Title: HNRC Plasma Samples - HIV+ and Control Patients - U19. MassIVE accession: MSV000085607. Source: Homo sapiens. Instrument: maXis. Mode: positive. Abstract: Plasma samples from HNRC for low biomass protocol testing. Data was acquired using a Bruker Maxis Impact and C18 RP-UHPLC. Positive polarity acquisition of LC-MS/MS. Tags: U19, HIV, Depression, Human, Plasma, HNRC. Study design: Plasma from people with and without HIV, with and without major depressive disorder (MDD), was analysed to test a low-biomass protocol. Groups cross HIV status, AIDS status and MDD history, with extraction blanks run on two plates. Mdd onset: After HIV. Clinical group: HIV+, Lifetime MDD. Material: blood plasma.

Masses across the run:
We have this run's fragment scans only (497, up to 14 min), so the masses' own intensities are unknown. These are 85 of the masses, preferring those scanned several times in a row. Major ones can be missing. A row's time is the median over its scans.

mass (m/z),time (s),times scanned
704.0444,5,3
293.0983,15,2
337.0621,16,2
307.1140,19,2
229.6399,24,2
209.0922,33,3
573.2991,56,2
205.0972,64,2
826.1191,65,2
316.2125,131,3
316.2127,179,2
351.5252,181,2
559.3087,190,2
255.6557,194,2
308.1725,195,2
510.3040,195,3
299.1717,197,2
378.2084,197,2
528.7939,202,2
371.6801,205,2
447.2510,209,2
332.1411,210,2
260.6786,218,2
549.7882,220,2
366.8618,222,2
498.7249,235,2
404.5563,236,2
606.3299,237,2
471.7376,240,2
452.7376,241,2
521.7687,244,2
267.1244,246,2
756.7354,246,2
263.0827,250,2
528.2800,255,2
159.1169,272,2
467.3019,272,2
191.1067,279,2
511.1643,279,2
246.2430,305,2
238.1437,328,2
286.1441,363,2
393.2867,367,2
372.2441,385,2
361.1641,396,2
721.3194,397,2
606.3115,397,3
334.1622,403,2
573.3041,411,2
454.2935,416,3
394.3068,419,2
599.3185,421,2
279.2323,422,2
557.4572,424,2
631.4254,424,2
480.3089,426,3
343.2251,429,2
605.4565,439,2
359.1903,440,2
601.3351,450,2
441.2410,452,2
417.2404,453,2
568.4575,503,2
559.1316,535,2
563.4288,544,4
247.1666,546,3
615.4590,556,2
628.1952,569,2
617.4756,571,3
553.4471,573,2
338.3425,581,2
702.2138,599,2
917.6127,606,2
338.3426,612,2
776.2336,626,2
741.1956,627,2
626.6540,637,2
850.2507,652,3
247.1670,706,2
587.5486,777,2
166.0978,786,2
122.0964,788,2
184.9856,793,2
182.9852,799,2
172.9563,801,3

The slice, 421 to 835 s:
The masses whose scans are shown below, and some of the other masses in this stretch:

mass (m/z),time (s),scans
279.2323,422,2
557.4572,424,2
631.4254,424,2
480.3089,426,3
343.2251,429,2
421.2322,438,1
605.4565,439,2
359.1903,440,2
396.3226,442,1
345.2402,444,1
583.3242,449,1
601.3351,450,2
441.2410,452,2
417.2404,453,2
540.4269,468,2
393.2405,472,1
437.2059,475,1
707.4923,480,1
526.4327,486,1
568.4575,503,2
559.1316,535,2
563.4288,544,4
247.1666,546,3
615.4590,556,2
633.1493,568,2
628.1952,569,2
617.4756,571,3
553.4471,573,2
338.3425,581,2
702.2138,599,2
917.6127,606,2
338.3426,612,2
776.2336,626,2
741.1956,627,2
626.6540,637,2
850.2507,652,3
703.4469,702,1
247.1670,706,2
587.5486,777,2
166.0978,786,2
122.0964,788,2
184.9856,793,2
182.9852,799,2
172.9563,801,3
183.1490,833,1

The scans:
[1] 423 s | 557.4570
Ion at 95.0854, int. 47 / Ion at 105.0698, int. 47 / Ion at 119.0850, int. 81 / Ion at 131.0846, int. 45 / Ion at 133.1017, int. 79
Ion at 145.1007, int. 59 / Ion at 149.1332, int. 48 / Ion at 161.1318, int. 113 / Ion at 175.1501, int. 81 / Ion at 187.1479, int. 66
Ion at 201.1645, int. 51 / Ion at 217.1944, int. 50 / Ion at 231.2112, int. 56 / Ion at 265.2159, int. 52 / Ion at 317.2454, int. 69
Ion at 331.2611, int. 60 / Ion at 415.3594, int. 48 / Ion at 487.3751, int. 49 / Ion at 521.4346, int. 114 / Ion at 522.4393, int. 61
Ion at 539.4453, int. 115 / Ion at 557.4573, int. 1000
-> Tentative composition C36H61O4+.
Fragment ions:
- 95.0854 C7H11+
- 105.0698 C8H9+
- 119.0850 C9H11+
- 131.0846 C10H11+
- 133.1017 C10H13+
- 145.1007 C11H13+
- 149.1332 C11H17+
- 161.1318 C12H17+
- 187.1479 C14H19+
- 201.1645 C15H21+
- 217.1944 C16H25+
- 231.2112 C17H27+
- 265.2159 C17H29O2+
- 521.4346 C36H57O2+ (loss of 2 H2O)
- 539.4453 C36H59O3+ (loss of H2O)
- 557.4573 C36H61O4+ (precursor)

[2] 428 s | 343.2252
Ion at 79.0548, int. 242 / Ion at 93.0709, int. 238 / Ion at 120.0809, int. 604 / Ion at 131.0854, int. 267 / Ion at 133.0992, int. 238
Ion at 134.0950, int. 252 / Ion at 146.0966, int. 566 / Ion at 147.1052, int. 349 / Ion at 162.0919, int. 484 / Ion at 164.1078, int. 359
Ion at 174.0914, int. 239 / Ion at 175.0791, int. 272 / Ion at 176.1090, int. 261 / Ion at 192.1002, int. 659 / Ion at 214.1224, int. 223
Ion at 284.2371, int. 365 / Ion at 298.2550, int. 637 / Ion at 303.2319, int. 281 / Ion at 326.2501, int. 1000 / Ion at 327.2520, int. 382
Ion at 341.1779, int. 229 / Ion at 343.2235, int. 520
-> Small ions: 131.0854 C10H11+, 120.0809 C8H10N+, 79.0548 C6H7+. No confident formula. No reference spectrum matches.

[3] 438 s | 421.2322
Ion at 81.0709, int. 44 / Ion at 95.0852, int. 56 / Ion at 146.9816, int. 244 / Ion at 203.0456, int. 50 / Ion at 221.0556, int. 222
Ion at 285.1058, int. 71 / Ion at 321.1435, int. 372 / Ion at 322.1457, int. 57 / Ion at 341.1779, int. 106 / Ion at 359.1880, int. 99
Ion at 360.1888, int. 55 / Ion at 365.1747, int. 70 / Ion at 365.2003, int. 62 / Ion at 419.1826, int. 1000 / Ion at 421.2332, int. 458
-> Composition C18H39NaO7P+; not identified further.

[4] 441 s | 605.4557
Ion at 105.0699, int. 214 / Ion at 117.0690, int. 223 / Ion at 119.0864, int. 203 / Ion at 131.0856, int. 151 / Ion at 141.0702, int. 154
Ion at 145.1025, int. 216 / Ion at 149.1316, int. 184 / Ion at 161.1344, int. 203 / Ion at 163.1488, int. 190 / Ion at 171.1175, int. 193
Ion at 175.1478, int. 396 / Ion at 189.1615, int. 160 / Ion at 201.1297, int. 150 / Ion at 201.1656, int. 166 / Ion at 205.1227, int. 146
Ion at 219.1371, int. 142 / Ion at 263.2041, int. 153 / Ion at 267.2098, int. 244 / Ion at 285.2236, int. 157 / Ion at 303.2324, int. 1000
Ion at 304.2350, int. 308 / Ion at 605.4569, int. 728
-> Tentative composition C40H61O4+.
Fragment ions:
- 105.0699 C8H9+
- 117.0690 C9H9+
- 119.0864 C9H11+
- 131.0856 C10H11+
- 141.0702 C11H9+
- 149.1316 C11H17+
- 163.1488 C12H19+
- 171.1175 C13H15+
- 175.1478 C13H19+
- 205.1227 C13H17O2+
- 219.1371 C14H19O2+
- 267.2098 C20H27+
- 303.2324 C20H31O2+
- 605.4569 C40H61O4+ (precursor)

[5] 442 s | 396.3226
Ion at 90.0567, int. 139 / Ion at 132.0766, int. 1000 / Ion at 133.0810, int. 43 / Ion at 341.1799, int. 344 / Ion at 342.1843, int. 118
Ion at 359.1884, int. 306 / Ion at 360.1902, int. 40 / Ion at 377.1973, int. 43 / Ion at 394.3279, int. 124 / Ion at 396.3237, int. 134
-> Tentative composition C22H42N3O3+.

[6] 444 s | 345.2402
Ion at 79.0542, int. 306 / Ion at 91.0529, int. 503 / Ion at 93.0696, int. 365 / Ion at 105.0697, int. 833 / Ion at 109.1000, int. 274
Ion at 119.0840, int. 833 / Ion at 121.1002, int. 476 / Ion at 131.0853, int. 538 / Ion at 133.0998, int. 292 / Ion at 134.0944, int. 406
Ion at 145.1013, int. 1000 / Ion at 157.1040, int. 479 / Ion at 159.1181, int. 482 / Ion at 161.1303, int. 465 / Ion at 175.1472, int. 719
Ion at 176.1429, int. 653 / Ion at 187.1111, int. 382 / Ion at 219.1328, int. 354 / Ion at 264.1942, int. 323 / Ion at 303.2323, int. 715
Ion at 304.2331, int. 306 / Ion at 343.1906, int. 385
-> Tentative composition C20H34NaO3+.
Fragment ions:
- 79.0542 C6H7+
- 93.0696 C7H9+
- 105.0697 C8H9+
- 121.1002 C9H13+
- 131.0853 C10H11+
- 145.1013 C11H13+
- 175.1472 C13H19+
- 187.1111 C13H15O+
- 303.2323 C20H31O2+

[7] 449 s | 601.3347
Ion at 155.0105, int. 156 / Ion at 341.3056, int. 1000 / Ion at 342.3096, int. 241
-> Likely the lipid LPI 18:0 (C27H53O12P, [M+H]+).
Fragment ions:
- 155.0105 C3H8O5P+
- 341.3056 C21H41O3+

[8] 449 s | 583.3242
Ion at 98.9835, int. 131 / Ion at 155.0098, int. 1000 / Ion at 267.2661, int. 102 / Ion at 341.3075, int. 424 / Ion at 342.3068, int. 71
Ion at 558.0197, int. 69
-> A weak lead: LPI 18:0, C27H53O12P, [M+H-H2O]+. This scan alone may not settle the call.
Fragment ions:
- 98.9835 H4O4P+
- 155.0098 C3H8O5P+

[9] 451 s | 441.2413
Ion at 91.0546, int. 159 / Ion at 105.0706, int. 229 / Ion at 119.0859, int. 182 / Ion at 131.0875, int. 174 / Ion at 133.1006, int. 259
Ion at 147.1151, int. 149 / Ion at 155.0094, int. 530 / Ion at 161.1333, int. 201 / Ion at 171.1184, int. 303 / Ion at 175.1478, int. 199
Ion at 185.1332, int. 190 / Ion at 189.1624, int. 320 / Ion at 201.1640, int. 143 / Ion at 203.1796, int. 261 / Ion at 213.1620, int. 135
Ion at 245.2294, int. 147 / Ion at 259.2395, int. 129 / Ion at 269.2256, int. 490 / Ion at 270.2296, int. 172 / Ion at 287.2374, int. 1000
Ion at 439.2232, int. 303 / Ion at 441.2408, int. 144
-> Small ions: 133.1006 C10H13+, 119.0859 C9H11+, 91.0546 C7H7+. No confident formula. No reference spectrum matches.

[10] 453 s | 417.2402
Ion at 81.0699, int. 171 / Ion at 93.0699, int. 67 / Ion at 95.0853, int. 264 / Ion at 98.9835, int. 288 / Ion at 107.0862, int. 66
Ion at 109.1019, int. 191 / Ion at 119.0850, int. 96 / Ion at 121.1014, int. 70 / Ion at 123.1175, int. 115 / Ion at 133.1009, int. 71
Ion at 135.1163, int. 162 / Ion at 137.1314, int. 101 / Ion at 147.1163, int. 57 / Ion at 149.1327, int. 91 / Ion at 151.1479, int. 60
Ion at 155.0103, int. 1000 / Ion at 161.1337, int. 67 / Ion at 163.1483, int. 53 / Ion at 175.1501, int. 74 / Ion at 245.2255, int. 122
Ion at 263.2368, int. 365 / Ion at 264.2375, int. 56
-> Tentative composition C21H38O6P+.
Fragment ions:
- 81.0699 C6H9+
- 93.0699 C7H9+
- 95.0853 C7H11+
- 98.9835 H4O4P+
- 107.0862 C8H11+
- 109.1019 C8H13+
- 119.0850 C9H11+
- 121.1014 C9H13+
- 123.1175 C9H15+
- 133.1009 C10H13+
- 135.1163 C10H15+
- 147.1163 C11H15+
- 149.1327 C11H17+
- 151.1479 C11H19+
- 155.0103 C3H8O5P+
- 163.1483 C12H19+
- 245.2255 C18H29+
- 263.2368 C18H31O+
Candidates for C21H37O6P [M+H]+, with the chance of each:
- CPA(18:2(9Z,12Z)/0:0), CCCCCC=CCC=CCCCCCCCC(=O)OCC1COP(=O)(O)O1: 43%
- not listed: 57%

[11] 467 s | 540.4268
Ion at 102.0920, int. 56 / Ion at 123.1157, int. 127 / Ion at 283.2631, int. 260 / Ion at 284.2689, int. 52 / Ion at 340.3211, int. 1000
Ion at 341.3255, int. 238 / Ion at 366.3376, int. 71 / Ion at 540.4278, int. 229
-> Likely formula C31H57NO6 ([M+H]+, ion C31H58NO6+).
Fragment ions:
- 102.0920 C5H12NO+
- 283.2631 C18H35O2+
- 340.3211 C21H42NO2+
- 366.3376 C23H44NO2+
- 540.4278 C31H58NO6+ (precursor)
Candidates for C31H57NO6 [M+H]+, with the chance of each:
- CCCCCCCCCCCCCCCC(=O)OCCN1C(C)(C)CC(OC(=O)CCC(=O)O)CC1(C)C (in silico): 23%
- not listed: 77%

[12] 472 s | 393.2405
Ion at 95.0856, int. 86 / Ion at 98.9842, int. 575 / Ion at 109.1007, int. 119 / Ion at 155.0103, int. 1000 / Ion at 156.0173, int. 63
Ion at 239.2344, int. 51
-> Composition C19H38O6P+; not identified further. Likely class: Glycerophospholipids.
Fragment ions:
- 95.0856 C7H11+
- 98.9842 H4O4P+
- 109.1007 C8H13+
- 155.0103 C3H8O5P+

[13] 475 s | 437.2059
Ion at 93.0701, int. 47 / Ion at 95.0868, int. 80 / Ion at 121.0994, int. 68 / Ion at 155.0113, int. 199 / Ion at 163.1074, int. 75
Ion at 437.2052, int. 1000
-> Small ions: 163.1074 C6H15N2O3+, 93.0701 C7H9+. No confident formula. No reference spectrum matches.

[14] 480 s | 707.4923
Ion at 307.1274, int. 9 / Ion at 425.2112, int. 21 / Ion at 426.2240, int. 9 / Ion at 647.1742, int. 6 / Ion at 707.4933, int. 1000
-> Tentative composition C35H72NaO12+. Another ion of the same compound would help confirm this.

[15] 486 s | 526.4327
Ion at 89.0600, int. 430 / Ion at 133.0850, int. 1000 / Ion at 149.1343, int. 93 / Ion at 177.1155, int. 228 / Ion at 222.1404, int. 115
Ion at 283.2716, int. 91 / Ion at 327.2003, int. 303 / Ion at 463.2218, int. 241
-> Composition C27H60NO8+; not identified further. Likely class: Organooxygen compounds. This scan alone may not settle the call.
Fragment ions:
- 177.1155 C11H15NO+•
- 327.2003 C14H31O8+

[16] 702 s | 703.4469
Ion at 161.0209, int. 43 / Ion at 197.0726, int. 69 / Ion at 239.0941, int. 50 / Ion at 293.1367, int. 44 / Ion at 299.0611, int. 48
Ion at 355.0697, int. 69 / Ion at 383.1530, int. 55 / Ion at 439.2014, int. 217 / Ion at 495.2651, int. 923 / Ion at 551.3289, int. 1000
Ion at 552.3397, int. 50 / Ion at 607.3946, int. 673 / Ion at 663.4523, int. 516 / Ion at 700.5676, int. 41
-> Tentative composition C42H65NaO5P+.
Fragment ions:
- 355.0697 C17H17NaO5P+
- 551.3289 C34H48O4P+

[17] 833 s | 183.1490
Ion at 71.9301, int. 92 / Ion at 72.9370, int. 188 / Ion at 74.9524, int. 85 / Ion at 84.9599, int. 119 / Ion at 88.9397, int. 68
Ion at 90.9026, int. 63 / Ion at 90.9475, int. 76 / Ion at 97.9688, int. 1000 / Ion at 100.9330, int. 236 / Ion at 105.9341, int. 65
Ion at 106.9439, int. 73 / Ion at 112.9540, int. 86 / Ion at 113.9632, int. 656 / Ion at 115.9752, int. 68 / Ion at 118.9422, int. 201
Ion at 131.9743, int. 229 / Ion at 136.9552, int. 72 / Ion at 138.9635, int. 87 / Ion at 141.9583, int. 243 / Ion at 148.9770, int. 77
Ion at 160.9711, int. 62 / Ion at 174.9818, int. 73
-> Likely inorganic or metal-containing ion.

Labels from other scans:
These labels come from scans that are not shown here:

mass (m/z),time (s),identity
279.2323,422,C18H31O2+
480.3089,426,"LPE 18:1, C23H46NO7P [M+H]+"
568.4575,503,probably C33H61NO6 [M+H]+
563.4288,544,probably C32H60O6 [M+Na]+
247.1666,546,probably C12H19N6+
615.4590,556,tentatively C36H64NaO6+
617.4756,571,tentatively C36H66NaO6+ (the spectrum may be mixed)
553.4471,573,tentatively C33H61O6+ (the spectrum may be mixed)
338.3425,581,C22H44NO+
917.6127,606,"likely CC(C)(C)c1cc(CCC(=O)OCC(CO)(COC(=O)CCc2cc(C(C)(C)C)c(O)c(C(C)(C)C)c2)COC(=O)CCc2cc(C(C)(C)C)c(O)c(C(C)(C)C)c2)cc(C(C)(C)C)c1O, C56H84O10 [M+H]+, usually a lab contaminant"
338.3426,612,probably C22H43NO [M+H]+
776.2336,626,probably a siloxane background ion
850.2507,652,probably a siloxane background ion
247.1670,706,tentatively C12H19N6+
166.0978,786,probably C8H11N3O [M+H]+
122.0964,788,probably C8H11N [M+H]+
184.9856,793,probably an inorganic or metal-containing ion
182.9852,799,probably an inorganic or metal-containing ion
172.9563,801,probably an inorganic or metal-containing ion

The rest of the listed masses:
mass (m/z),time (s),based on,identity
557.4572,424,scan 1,tentatively C36H61O4+
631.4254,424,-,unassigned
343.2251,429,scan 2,unassigned
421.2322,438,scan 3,probably C18H39NaO7P+
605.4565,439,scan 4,tentatively C40H61O4+
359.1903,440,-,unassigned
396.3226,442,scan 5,tentatively C22H42N3O3+
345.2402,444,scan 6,tentatively C20H34NaO3+
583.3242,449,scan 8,"tentatively LPI 18:0, C27H53O12P [M+H-H2O]+"
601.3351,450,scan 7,"likely LPI 18:0, C27H53O12P [M+H]+"
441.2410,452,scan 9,unassigned
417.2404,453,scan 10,tentatively C21H38O6P+
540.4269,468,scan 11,probably C31H57NO6 [M+H]+
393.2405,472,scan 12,C19H38O6P+
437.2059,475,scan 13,unassigned
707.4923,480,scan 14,tentatively C35H72NaO12+
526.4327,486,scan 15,probably C27H60NO8+
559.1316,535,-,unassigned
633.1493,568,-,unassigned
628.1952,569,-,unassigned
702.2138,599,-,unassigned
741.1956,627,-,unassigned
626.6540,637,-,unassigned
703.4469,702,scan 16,tentatively C42H65NaO5P+
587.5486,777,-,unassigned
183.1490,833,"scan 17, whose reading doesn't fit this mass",unassigned